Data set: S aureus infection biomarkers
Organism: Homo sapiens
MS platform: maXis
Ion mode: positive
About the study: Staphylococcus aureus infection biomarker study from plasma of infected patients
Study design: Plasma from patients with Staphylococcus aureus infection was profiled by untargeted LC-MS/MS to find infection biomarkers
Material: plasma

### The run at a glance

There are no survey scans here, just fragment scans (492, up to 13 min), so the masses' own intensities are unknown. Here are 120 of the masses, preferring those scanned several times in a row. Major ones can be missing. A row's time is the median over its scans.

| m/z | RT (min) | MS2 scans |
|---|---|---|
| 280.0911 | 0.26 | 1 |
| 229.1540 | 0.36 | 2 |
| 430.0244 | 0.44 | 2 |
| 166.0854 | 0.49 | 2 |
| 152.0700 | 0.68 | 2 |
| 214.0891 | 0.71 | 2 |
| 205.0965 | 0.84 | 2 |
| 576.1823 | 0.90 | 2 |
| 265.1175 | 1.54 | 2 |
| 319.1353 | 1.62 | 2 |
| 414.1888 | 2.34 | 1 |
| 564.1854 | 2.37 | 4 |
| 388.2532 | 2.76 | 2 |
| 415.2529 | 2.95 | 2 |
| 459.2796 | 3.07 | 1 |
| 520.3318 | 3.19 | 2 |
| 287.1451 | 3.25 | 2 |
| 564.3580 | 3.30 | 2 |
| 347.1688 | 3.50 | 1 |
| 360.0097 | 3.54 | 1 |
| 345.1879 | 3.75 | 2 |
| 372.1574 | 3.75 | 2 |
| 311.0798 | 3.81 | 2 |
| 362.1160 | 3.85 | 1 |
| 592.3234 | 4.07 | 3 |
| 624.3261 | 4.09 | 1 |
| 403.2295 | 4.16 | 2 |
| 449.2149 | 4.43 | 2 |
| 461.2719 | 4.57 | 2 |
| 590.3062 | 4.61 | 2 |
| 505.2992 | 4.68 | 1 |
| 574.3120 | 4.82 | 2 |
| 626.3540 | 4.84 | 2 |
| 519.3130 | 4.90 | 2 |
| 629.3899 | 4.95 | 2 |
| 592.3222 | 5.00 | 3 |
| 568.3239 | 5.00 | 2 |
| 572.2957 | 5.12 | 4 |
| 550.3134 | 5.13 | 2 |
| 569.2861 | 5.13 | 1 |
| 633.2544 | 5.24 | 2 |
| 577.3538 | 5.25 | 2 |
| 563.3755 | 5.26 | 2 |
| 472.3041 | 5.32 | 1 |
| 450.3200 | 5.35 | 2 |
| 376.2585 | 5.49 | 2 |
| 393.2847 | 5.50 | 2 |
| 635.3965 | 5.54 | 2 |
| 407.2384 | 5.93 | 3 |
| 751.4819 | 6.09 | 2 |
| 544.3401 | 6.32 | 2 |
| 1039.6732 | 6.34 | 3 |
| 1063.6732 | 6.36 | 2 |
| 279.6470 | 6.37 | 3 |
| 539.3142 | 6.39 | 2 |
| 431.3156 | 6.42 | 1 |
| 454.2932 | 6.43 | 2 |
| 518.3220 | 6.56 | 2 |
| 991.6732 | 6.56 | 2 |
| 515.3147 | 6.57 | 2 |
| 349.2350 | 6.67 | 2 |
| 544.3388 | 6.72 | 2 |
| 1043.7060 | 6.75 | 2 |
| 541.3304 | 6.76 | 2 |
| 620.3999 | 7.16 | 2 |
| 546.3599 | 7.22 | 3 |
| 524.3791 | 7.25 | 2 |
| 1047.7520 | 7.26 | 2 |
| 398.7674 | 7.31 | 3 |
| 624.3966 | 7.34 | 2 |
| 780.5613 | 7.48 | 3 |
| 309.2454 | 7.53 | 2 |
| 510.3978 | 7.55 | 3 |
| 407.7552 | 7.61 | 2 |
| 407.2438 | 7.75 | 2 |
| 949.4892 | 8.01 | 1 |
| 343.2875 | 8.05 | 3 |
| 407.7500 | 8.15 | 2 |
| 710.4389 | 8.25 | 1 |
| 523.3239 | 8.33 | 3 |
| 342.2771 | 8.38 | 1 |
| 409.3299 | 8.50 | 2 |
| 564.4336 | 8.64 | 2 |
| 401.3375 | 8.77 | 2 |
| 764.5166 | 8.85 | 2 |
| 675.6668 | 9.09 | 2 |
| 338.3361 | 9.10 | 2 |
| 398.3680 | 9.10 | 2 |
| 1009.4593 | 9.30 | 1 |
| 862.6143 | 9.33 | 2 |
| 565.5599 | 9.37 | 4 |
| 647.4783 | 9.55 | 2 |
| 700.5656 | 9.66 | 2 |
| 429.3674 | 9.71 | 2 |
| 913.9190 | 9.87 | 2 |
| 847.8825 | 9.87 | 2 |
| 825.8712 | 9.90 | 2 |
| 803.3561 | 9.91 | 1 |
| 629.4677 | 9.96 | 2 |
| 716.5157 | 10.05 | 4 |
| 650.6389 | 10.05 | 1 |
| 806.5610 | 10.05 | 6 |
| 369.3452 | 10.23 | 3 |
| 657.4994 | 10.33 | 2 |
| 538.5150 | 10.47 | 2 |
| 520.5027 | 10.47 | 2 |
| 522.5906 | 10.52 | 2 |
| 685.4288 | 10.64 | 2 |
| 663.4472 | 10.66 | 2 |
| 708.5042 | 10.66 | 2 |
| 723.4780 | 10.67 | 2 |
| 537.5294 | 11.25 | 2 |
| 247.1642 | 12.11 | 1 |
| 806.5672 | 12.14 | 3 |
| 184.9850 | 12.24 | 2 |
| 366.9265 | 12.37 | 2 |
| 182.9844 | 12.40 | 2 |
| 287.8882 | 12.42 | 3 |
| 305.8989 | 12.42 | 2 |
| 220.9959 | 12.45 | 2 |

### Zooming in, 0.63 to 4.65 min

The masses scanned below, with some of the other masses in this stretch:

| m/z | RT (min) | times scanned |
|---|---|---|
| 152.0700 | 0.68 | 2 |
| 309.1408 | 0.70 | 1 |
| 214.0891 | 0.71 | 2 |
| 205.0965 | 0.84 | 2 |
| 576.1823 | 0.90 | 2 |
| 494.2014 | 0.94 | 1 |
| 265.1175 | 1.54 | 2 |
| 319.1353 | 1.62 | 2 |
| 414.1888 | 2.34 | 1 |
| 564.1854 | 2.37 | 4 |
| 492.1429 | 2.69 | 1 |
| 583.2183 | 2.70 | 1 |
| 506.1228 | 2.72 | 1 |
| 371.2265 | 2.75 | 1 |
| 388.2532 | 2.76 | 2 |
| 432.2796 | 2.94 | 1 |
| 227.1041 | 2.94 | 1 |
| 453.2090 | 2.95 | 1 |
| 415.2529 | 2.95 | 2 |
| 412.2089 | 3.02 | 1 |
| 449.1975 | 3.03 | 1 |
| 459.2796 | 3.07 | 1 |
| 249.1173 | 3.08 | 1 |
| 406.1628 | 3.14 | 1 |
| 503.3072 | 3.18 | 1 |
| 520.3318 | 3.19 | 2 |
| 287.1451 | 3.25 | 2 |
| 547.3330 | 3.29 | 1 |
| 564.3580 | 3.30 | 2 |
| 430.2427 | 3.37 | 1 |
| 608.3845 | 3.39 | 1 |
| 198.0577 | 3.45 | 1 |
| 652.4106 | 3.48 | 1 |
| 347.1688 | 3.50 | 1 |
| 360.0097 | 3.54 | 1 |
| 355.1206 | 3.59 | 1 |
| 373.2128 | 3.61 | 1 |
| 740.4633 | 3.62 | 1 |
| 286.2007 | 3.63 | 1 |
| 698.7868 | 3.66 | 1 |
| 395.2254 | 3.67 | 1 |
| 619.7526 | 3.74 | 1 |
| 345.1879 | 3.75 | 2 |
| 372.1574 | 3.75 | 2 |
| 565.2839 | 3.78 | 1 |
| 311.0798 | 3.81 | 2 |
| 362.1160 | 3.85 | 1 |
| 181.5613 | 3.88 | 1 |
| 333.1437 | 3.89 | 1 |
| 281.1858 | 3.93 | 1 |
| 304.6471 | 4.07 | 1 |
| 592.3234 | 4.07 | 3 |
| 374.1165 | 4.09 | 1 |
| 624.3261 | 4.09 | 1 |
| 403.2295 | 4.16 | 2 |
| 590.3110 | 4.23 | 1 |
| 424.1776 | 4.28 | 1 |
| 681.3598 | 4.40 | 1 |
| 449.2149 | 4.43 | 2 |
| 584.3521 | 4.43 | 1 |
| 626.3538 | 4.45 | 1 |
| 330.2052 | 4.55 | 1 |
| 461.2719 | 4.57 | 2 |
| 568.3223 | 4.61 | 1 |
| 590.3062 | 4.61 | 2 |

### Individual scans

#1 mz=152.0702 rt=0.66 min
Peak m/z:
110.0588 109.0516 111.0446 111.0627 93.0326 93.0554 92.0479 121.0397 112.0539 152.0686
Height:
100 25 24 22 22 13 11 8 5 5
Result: C8H9NO2, seen as [M+H]+; assigned to Acetaminophen, CC(=O)Nc1ccc(O)cc1. (p = 0.95).
Structure candidates for C8H9NO2 [M+H]+, most likely first: Acetaminophen, CC(=O)Nc1ccc(O)cc1, p=95%; not listed, p=5%
Annotated peaks: m/z 152.0686 C8H10NO2+ (precursor); m/z 111.0446 C6H7O2+ loss of C2H3N; m/z 110.0588 C6H8NO+ loss of C2H2O; m/z 93.0326 C6H5O+ (piece *c1ccc(O)cc1); m/z 92.0479 C6H6N+ loss of C2H4O2

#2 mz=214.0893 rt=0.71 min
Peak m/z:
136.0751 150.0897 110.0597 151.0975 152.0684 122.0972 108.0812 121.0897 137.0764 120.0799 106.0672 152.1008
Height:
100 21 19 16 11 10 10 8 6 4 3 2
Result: Ion C10H16NO2S+, likely [M+H]+ of C10H15NO2S; structure open. (p = 0.97).
Structure candidates for C10H15NO2S [M+H]+, most likely first: 4-methoxy-3,5-dimethyl-2-(methylsulfinylmethyl)pyridine, COc1c(C)cnc(CS(C)=O)c1C, p=36%; not listed, p=64%
Annotated peaks: m/z 152.0684 C8H10NO2+ loss of C2H6S; m/z 150.0897 C9H12NO+ loss of CH4OS; m/z 136.0751 C8H10NO+ loss of C2H6OS; m/z 122.0972 C8H12N+ loss of C2H4O2S; m/z 120.0799 C8H10N+ loss of C2H6O2S; m/z 110.0597 C6H8NO+ loss of C4H8OS; m/z 108.0812 C7H10N+ loss of C3H6O2S

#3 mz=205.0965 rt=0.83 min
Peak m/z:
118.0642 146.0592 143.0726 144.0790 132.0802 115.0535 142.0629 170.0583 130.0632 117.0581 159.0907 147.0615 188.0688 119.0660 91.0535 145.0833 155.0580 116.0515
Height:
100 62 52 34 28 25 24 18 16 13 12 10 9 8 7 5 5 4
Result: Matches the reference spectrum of Tryptophan. Formula C11H12N2O2, ion [M+H]+, structure NC(Cc1c[nH]c2ccccc12)C(=O)O.
Annotated peaks: m/z 188.0688 C11H10NO2+ loss of NH3; m/z 170.0583 C11H8NO+ loss of H2O + NH3; m/z 159.0907 C10H11N2+ tryptophan immonium; m/z 146.0592 C9H8NO+ loss of C2H5NO; m/z 144.0790 C10H10N+ loss of CH3NO2; m/z 142.0629 C10H8N+ loss of CH5NO2; m/z 132.0802 C9H10N+ (piece *Cc1c[nH]c2ccccc12); m/z 130.0632 C9H8N+ indolylmethyl (quinolinium); m/z 118.0642 C8H8N+ (piece *c1c[nH]c2ccccc12); m/z 115.0535 C9H7+ loss of C2H6N2O2; m/z 91.0535 C7H7+ loss of C4H6N2O2

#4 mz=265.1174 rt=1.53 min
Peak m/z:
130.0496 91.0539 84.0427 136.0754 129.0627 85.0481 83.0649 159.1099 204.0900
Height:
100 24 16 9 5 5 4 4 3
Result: Putatively Phenylacetylglutamine (C13H16N2O4, [M+H]+): NC(=O)CCC(NC(=O)Cc1ccccc1)C(=O)O.
Annotated peaks: m/z 136.0754 C8H10NO+ (piece *NC(=O)Cc1ccccc1); m/z 130.0496 C5H8NO3+ (piece *C(CCC(N)=O)C(=O)O); m/z 91.0539 C7H7+ benzyl/tropylium; m/z 84.0427 C4H6NO+ loss of C9H11NO3

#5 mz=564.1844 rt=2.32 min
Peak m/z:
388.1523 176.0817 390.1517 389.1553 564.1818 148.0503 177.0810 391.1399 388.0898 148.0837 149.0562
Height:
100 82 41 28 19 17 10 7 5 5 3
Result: Ion C25H31ClN5O8+, likely [M+H]+ of C25H30ClN5O8; structure open. (p = 0.98). Class: Diazinanes.
Structure candidates for C25H30ClN5O8 [M+H]+, most likely first: O=C(O)C1OC(Oc2ccc(N3CCN(CCCn4nc5ccccn5c4=O)CC3)cc2Cl)C(O)C(O)C1O (in silico), p=21%; not listed, p=79%
Annotated peaks: m/z 564.1818 C25H31ClN5O8+ (precursor); m/z 388.1523 C19H23ClN5O2+ loss of C6H8O6

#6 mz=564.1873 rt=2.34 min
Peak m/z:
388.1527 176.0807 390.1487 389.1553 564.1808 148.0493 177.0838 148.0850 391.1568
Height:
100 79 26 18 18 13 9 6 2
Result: Ion C25H31ClN5O8+, likely [M+H]+ of C25H30ClN5O8; structure open. (p = 0.98).
Structure candidates for C25H30ClN5O8 [M+H]+, most likely first: O=C(O)C1OC(Oc2ccc(N3CCN(CCCn4nc5ccccn5c4=O)CC3)cc2Cl)C(O)C(O)C1O (in silico), p=21%; not listed, p=79%
Annotated peaks: m/z 564.1808 C25H31ClN5O8+ (precursor); m/z 176.0807 C9H10N3O+; m/z 148.0850 C8H10N3+; m/z 148.0493 C7H6N3O+

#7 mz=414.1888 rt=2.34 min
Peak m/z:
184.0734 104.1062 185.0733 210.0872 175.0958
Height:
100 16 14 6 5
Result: A weak lead: LPC 8:1;O2, C16H32NO9P, [M+H]+. (p = 0.73).
Annotated peaks: m/z 210.0872 C7H17NO4P+; m/z 175.0958 C8H15O4+; m/z 104.1062 C5H14NO+

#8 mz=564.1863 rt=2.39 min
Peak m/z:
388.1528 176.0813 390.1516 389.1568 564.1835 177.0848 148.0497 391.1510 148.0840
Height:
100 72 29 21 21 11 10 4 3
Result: Ion C25H31ClN5O8+, likely [M+H]+ of C25H30ClN5O8; structure open. (p = 0.98). Class: Diazinanes.
Structure candidates for C25H30ClN5O8 [M+H]+, most likely first: O=C(O)C1OC(Oc2ccc(N3CCN(CCCn4nc5ccccn5c4=O)CC3)cc2Cl)C(O)C(O)C1O (in silico), p=21%; not listed, p=79%
Annotated peaks: m/z 564.1835 C25H31ClN5O8+ (precursor); m/z 148.0497 C7H6N3O+

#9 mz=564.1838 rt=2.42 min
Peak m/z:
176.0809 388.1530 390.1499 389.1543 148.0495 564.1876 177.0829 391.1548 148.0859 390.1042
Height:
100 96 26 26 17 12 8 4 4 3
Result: Ion C25H31ClN5O8+, likely [M+H]+ of C25H30ClN5O8; structure open. (p = 0.98).
Structure candidates for C25H30ClN5O8 [M+H]+, most likely first: O=C(O)C1OC(Oc2ccc(N3CCN(CCCn4nc5ccccn5c4=O)CC3)cc2Cl)C(O)C(O)C1O (in silico), p=21%; not listed, p=79%
Annotated peaks: m/z 564.1876 C25H31ClN5O8+ (precursor); m/z 176.0809 C9H10N3O+; m/z 148.0495 C7H6N3O+

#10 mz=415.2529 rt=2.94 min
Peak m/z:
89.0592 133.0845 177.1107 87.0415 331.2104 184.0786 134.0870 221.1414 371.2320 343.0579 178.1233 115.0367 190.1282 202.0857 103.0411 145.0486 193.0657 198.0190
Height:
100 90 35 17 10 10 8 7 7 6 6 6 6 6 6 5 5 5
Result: Likely Nonaethylene glycol, OCCOCCOCCOCCOCCOCCOCCOCCOCCO (C18H38O10, [M+H]+). This scan alone may not settle the call. (p = 0.73).
Structure candidates for C18H38O10 [M+H]+, most likely first: Nonaethylene glycol, OCCOCCOCCOCCOCCOCCOCCOCCOCCO, p=73%; not listed, p=27%
Annotated peaks: m/z 331.2104 C17H31O6+; m/z 177.1107 C8H17O4+ (piece *CCOCCOCCOCCO); m/z 145.0486 C6H9O4+; m/z 133.0845 C6H13O3+ (piece *CCOCCOCCO); m/z 89.0592 C4H9O2+ (piece *CCOCCO)

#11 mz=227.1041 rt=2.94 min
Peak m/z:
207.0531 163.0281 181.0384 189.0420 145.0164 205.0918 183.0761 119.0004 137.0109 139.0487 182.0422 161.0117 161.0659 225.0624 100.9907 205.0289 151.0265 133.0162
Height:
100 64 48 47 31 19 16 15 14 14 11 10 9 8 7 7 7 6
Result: Reads as calcium adduct ion (CaC7H20N2O2Na+). (p = 0.70)

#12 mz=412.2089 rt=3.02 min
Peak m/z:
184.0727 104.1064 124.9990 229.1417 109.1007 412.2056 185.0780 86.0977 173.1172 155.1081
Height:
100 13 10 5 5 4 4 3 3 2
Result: A weak lead: LPC 9:1;O, C17H34NO8P, [M+H]+. (p = 0.51).
Annotated peaks: m/z 412.2056 C17H35NO8P+ (precursor); m/z 229.1417 C12H21O4+ loss of C5H14NO4P; m/z 124.9990 C2H6O4P+; m/z 109.1007 C8H13+; m/z 104.1064 C5H14NO+

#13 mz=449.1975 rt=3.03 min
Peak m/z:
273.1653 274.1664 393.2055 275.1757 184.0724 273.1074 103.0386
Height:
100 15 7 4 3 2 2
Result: Ion C18H34NaO11+, likely [M+Na]+ of C18H34O11; structure open. (p = 0.79).
Annotated peaks: m/z 393.2055 C16H34NaO9+ loss of C2O2; m/z 273.1653 C12H26NaO5+ loss of C6H8O6

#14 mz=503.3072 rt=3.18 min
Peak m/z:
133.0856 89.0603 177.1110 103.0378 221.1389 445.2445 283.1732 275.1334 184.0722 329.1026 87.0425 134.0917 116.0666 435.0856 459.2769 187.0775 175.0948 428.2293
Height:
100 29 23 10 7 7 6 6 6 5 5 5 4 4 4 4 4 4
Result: Level 3: C22H46O12 | [M+H]+ | undecaethylene glycol or isomer | OCCOCCOCCOCCOCCOCCOCCOCCOCCOCCOCCO.
Annotated peaks: m/z 283.1732 C12H27O7+; m/z 221.1389 C10H21O5+; m/z 177.1110 C8H17O4+; m/z 175.0948 C8H15O4+; m/z 133.0856 C6H13O3+; m/z 89.0603 C4H9O2+; m/z 87.0425 C4H7O2+

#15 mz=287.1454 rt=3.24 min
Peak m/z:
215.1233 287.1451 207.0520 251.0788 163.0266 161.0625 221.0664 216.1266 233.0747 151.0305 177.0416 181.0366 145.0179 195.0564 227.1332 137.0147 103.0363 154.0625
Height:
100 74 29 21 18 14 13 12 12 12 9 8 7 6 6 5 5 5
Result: Composition C12H24NaO6+; not identified further. This scan alone may not settle the call.

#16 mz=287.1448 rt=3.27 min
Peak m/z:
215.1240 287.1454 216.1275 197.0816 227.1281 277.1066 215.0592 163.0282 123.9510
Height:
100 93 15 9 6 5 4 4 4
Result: Ion C12H24NaO6+, likely [M+Na]+ of C12H24O6; structure open. (p = 0.96).
Structure candidates for C12H24O6 [M+Na]+, most likely first: 3-[2-[2-(2-propoxyethoxy)ethoxy]ethoxy]propanoic acid, CCCOCCOCCOCCOCCC(=O)O, p=26%; CC(O)COC(C)COC(C)COC(C)C(=O)O (in silico), p=5%; not listed, p=69%
Annotated peaks: m/z 287.1454 C12H24NaO6+ (precursor); m/z 227.1281 C12H19O4+; m/z 215.1240 C9H20NaO4+ loss of C3H4O2

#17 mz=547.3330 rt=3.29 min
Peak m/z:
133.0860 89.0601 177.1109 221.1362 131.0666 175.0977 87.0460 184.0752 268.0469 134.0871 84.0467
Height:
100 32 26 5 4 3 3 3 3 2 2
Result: Tentatively dodecaethylene glycol, OCCOCCOCCOCCOCCOCCOCCOCCOCCOCCOCCOCCO (C24H50O13, [M+H]+). (p = 0.68). Class: Organooxygen compounds.
Structure candidates for C24H50O13 [M+H]+, most likely first: dodecaethylene glycol, OCCOCCOCCOCCOCCOCCOCCOCCOCCOCCOCCOCCO, p=68%; not listed, p=32%
Annotated peaks: m/z 221.1362 C10H21O5+; m/z 177.1109 C8H17O4+; m/z 133.0860 C6H13O3+; m/z 89.0601 C4H9O2+

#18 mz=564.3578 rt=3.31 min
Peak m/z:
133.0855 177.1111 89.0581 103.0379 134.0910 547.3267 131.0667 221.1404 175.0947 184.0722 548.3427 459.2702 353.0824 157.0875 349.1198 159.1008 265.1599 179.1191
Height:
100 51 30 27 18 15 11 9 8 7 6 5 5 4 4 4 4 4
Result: Comes out with scan 17, and together they fit one molecule, C24H50O13, as [M+H]+ there and [M+NH4]+ here. Tentative: dodecaethylene glycol (C24H50O13, [M+NH4]+), OCCOCCOCCOCCOCCOCCOCCOCCOCCOCCOCCOCCO, or a close isomer.
Annotated peaks: m/z 177.1111 C8H17O4+; m/z 175.0947 C8H15O4+; m/z 133.0855 C6H13O3+; m/z 89.0581 C4H9O2+

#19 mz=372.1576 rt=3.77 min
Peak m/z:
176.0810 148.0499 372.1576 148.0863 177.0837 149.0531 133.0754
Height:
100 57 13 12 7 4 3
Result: [M+H]+, C19H22ClN5O, c1ccn2c(=O)n(CCCN3CCN(c4cccc(Cl)c4)CC3)nc2c1, Trazodone [level 2].
Annotated peaks: m/z 372.1576 C19H23ClN5O+ (precursor); m/z 176.0810 C9H10N3O+ (piece *CCCn1nc2ccccn2c1=O); m/z 148.0863 C8H10N3+; m/z 148.0499 C7H6N3O+ (piece *Cn1nc2ccccn2c1=O); m/z 133.0754 C8H9N2+

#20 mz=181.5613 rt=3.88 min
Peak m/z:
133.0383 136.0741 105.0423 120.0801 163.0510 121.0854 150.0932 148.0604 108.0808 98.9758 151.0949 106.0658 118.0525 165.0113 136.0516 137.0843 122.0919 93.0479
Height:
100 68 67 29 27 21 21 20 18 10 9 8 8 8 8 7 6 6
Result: No confident match or formula.

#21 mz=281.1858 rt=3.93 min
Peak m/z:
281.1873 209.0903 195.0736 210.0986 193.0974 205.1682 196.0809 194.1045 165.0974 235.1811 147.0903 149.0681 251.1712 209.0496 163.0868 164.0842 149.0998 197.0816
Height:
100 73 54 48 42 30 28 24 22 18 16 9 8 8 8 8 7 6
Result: Best ion formula, uncertain: C15H25N2O3+. (p = 0.67).
Annotated peaks: m/z 281.1873 C15H25N2O3+ (precursor); m/z 235.1811 C14H23N2O+ loss of CH2O2; m/z 209.0903 C10H13N2O3+ loss of C5H12; m/z 205.1682 C13H21N2+ loss of C2H4O3; m/z 195.0736 C9H11N2O3+ loss of C6H14; m/z 193.0974 C10H13N2O2+ loss of C5H12O; m/z 163.0868 C9H11N2O+ loss of C6H14O2; m/z 147.0903 C9H11N2+ loss of C6H14O3

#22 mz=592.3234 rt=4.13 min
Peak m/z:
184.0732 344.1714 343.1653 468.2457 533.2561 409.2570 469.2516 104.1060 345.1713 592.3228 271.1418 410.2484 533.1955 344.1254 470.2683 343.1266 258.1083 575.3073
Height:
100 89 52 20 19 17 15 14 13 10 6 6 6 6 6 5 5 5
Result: Best ion formula, uncertain: C28H51NO10P+. (p = 0.60).
Structure candidates for C28H50NO10P [M+H]+, most likely first: 2-(prostaglandin H2)-glycero-3-phosphocholine, CCCCCC(O)C=CC1C2CC(OO2)C1CC=CCCCC(=O)OC(CO)COP(=O)([O-])OCC[N+](C)(C)C, p=39%; 2-(prostaglandin E2)-glycero-3-phosphocholine, CCCCCC(O)C=CC1C(O)CC(=O)C1CC=CCCCC(=O)OC(CO)COP(=O)([O-])OCC[N+](C)(C)C, p=14%; not listed, p=47%
Annotated peaks: m/z 592.3228 C28H51NO10P+ (precursor); m/z 469.2516 C21H42O9P+ loss of C7H9NO; m/z 409.2570 C23H37O6+ loss of C5H14NO4P; m/z 344.1714 C16H26NO7+; m/z 344.1254 C15H23NO6P+; m/z 343.1653 C17H28O5P+; m/z 343.1266 C16H24O6P+; m/z 271.1418 C14H24O3P+; m/z 258.1083 C8H21NO6P+; m/z 104.1060 C5H14NO+

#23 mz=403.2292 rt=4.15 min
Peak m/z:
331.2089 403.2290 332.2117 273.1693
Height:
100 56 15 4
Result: Ion C18H36NaO8+, likely [M+Na]+ of C18H36O8; structure open. (p = 0.96).
Structure candidates for C18H36O8 [M+Na]+, most likely first: CCC(C)COCCOCCOCCOCCOCCOCCC(=O)O, p=24%; CC(O)COC(C)COC(C)COC(C)COC(C)COCCC(=O)O, p=23%; CCCCCOCCOCCOCCOCCOCCOCCC(=O)O, p=4%; not listed, p=49%

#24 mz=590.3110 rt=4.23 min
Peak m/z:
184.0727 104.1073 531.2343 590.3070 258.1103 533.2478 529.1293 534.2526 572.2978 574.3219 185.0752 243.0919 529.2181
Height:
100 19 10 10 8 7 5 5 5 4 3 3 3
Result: Best ion formula, uncertain: C28H49NO10P+. (p = 0.51).
Structure candidates, most likely first: 2-(prostaglandin G2)-glycero-3-phosphocholine, CCCCCC(C=CC1C2CC(OO2)C1CC=CCCCC(=O)OC(CO)COP(=O)([O-])OCC[N+](C)(C)C)OO as [M+H-H2O]+, p=7%; CCC=CCC(O)C=CC1C2CC(OO2)C1CC=CCCCC(=O)OC(CO)COP(=O)([O-])OCC[N+](C)(C)C as [M+H]+ (in silico), p=4%; not listed, p=89%
Annotated peaks: m/z 590.3070 C28H49NO10P+ (precursor); m/z 572.2978 C28H47NO9P+ loss of H2O; m/z 533.2478 C25H42O10P+ loss of C3H7N; m/z 531.2343 C25H40O10P+ loss of C3H9N; m/z 104.1073 C5H14NO+

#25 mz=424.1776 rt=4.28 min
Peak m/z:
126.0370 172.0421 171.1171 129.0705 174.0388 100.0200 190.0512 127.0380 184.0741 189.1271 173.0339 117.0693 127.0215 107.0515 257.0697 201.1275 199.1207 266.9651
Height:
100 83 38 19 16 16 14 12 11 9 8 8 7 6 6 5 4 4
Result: Candidate ion formulas, none certain: C21H30NO6S+ 0.20.

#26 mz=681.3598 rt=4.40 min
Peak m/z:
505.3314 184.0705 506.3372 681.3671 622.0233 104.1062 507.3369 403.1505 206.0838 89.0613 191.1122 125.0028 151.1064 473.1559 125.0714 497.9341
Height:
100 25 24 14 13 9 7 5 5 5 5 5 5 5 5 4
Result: Losses from the precursor: C6H8O6 to 505.3314. By mass alone: 104.1062 C5H14NO+.

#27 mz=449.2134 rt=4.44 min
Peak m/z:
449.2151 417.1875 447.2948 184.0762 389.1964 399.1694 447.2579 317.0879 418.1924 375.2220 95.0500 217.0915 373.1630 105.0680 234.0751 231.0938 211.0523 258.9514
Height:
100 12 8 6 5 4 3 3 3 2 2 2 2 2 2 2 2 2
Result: Losses from the precursor: CH4O to 417.1875.

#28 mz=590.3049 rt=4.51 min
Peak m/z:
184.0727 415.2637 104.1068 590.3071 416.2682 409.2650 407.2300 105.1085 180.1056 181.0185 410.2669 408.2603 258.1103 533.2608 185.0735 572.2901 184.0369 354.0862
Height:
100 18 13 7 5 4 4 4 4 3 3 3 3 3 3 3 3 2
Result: Best ion formula, uncertain: C28H49NO10P+. (p = 0.51).
Structure candidates, most likely first: 2-(prostaglandin G2)-glycero-3-phosphocholine, CCCCCC(C=CC1C2CC(OO2)C1CC=CCCCC(=O)OC(CO)COP(=O)([O-])OCC[N+](C)(C)C)OO as [M+H-H2O]+, p=7%; CCC=CCC(O)C=CC1C2CC(OO2)C1CC=CCCCC(=O)OC(CO)COP(=O)([O-])OCC[N+](C)(C)C as [M+H]+ (in silico), p=4%; not listed, p=89%
Annotated peaks: m/z 590.3071 C28H49NO10P+ (precursor); m/z 415.2637 C22H39O7+ loss of C6H10NO3P; m/z 104.1068 C5H14NO+

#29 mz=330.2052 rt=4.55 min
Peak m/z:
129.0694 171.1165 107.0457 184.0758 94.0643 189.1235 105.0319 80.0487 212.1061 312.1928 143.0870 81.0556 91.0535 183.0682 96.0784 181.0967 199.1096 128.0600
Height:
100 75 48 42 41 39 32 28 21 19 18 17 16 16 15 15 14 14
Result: Losses from the precursor: H2O to 312.1928. By mass alone: 171.1165 C13H15+.

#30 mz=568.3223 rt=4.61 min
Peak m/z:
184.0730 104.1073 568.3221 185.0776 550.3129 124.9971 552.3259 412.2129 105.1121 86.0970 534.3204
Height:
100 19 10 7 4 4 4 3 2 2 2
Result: A weak lead: PC 18:1;O2, C26H50NO10P, [M+H]+. This scan alone may not settle the call. (p = 0.79).
Annotated peaks: m/z 568.3221 C26H51NO10P+ (precursor); m/z 550.3129 C26H49NO9P+ loss of H2O; m/z 104.1073 C5H14NO+

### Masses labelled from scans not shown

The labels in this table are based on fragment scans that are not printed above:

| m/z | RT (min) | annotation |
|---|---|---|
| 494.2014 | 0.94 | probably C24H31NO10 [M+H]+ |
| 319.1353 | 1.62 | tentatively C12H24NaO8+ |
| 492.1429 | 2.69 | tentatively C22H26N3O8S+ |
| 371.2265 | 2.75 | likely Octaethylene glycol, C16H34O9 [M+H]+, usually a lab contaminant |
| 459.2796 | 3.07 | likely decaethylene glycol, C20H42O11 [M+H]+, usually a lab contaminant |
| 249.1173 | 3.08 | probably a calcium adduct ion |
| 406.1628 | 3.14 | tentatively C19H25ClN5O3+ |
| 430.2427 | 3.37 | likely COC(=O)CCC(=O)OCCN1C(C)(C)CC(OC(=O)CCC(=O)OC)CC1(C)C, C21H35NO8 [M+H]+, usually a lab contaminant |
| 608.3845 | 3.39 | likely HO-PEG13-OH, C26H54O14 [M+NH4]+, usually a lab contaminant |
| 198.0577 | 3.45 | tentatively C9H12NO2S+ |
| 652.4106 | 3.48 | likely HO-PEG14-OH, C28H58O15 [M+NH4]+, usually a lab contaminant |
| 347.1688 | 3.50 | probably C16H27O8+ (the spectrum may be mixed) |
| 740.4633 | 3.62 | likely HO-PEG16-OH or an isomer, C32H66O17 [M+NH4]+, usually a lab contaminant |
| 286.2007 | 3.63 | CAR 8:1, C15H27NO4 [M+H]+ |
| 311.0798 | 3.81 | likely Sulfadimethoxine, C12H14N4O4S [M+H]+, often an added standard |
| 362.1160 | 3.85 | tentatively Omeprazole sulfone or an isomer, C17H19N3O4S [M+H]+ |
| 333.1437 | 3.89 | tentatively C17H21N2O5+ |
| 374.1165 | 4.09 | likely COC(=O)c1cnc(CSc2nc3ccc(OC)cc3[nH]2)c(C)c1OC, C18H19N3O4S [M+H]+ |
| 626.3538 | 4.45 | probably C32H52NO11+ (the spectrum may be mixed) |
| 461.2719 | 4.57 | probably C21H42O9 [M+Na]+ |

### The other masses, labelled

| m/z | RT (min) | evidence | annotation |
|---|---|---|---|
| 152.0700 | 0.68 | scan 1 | Acetaminophen, C8H9NO2 [M+H]+ |
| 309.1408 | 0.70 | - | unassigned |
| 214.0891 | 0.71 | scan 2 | probably C10H15NO2S [M+H]+ |
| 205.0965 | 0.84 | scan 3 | putatively Tryptophan, C11H12N2O2 [M+H]+ |
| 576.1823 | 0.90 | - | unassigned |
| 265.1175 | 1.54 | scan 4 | putatively Phenylacetylglutamine, C13H16N2O4 [M+H]+ |
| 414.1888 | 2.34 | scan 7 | tentatively LPC 8:1;O2, C16H32NO9P [M+H]+ |
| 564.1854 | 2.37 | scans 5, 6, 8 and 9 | probably C25H30ClN5O8 [M+H]+ |
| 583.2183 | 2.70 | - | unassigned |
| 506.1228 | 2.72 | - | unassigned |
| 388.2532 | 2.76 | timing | probably [M+NH4]+ of the molecule that gives 371.2265 (likely Octaethylene glycol), usually a lab contaminant |
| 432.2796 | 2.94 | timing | probably [M+NH4]+ of the molecule that gives 415.2529 (likely Nonaethylene glycol), usually a lab contaminant |
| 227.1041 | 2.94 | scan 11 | probably a calcium adduct ion |
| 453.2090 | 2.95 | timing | probably [M+K]+ of the molecule that gives 415.2529 (likely Nonaethylene glycol), usually a lab contaminant |
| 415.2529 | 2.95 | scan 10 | likely Nonaethylene glycol, C18H38O10 [M+H]+, usually a lab contaminant |
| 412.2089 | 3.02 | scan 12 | tentatively LPC 9:1;O, C17H34NO8P [M+H]+ |
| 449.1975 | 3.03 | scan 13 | probably C18H34O11 [M+Na]+ |
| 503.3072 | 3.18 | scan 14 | tentatively undecaethylene glycol or an isomer, C22H46O12 [M+H]+, usually a lab contaminant |
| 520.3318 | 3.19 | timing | probably [M+NH4]+ of the molecule that gives 503.3072 (tentatively undecaethylene glycol or an isomer), usually a lab contaminant |
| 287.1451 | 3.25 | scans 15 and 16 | probably C12H24O6 [M+Na]+ |
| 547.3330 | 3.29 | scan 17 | tentatively dodecaethylene glycol, C24H50O13 [M+H]+, usually a lab contaminant |
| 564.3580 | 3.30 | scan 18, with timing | probably [M+NH4]+ of the molecule that gives 547.3330 (tentatively dodecaethylene glycol), usually a lab contaminant |
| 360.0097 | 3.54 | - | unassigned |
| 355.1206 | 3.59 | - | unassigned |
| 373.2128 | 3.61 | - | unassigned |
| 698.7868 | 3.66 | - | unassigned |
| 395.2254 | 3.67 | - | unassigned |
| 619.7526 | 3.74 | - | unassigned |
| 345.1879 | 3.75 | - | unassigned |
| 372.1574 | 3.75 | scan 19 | putatively Trazodone, C19H22ClN5O [M+H]+ |
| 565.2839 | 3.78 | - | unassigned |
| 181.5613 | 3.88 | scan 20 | unassigned |
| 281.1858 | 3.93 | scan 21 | tentatively C15H25N2O3+ |
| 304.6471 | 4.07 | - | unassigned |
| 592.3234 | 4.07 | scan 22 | tentatively C28H51NO10P+ |
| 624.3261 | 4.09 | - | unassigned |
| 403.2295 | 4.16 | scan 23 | probably C18H36O8 [M+Na]+ |
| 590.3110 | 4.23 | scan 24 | tentatively C28H49NO10P+ |
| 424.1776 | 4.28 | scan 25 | unassigned |
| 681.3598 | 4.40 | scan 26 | unassigned |
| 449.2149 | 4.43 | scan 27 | unassigned |
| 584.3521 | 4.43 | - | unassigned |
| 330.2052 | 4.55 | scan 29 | unassigned |
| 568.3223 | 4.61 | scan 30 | tentatively PC 18:1;O2, C26H50NO10P [M+H]+ |
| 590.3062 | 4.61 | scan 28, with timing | tentatively C28H49NO10P+, though it may just be [M+Na]+ of the molecule that gives 568.3223 (tentatively PC 18:1;O2) |

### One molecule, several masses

- At 2.75 min, 2 masses probably come from one molecule, likely Octaethylene glycol (C16H34O9), usually a lab contaminant: 371.2265 [M+H]+ and 388.2532 [M+NH4]+.
- At 2.95 min, 3 masses probably come from one molecule, likely Nonaethylene glycol (C18H38O10), usually a lab contaminant: 415.2529 [M+H]+, 432.2796 [M+NH4]+ and 453.2090 [M+K]+.
- At 3.18 min, 2 masses probably come from one molecule, tentatively undecaethylene glycol or an isomer (C22H46O12), usually a lab contaminant: 503.3072 [M+H]+ and 520.3318 [M+NH4]+.
- At 3.29 min, 2 masses probably come from one molecule, tentatively dodecaethylene glycol (C24H50O13), usually a lab contaminant: 547.3330 [M+H]+ and 564.3580 [M+NH4]+.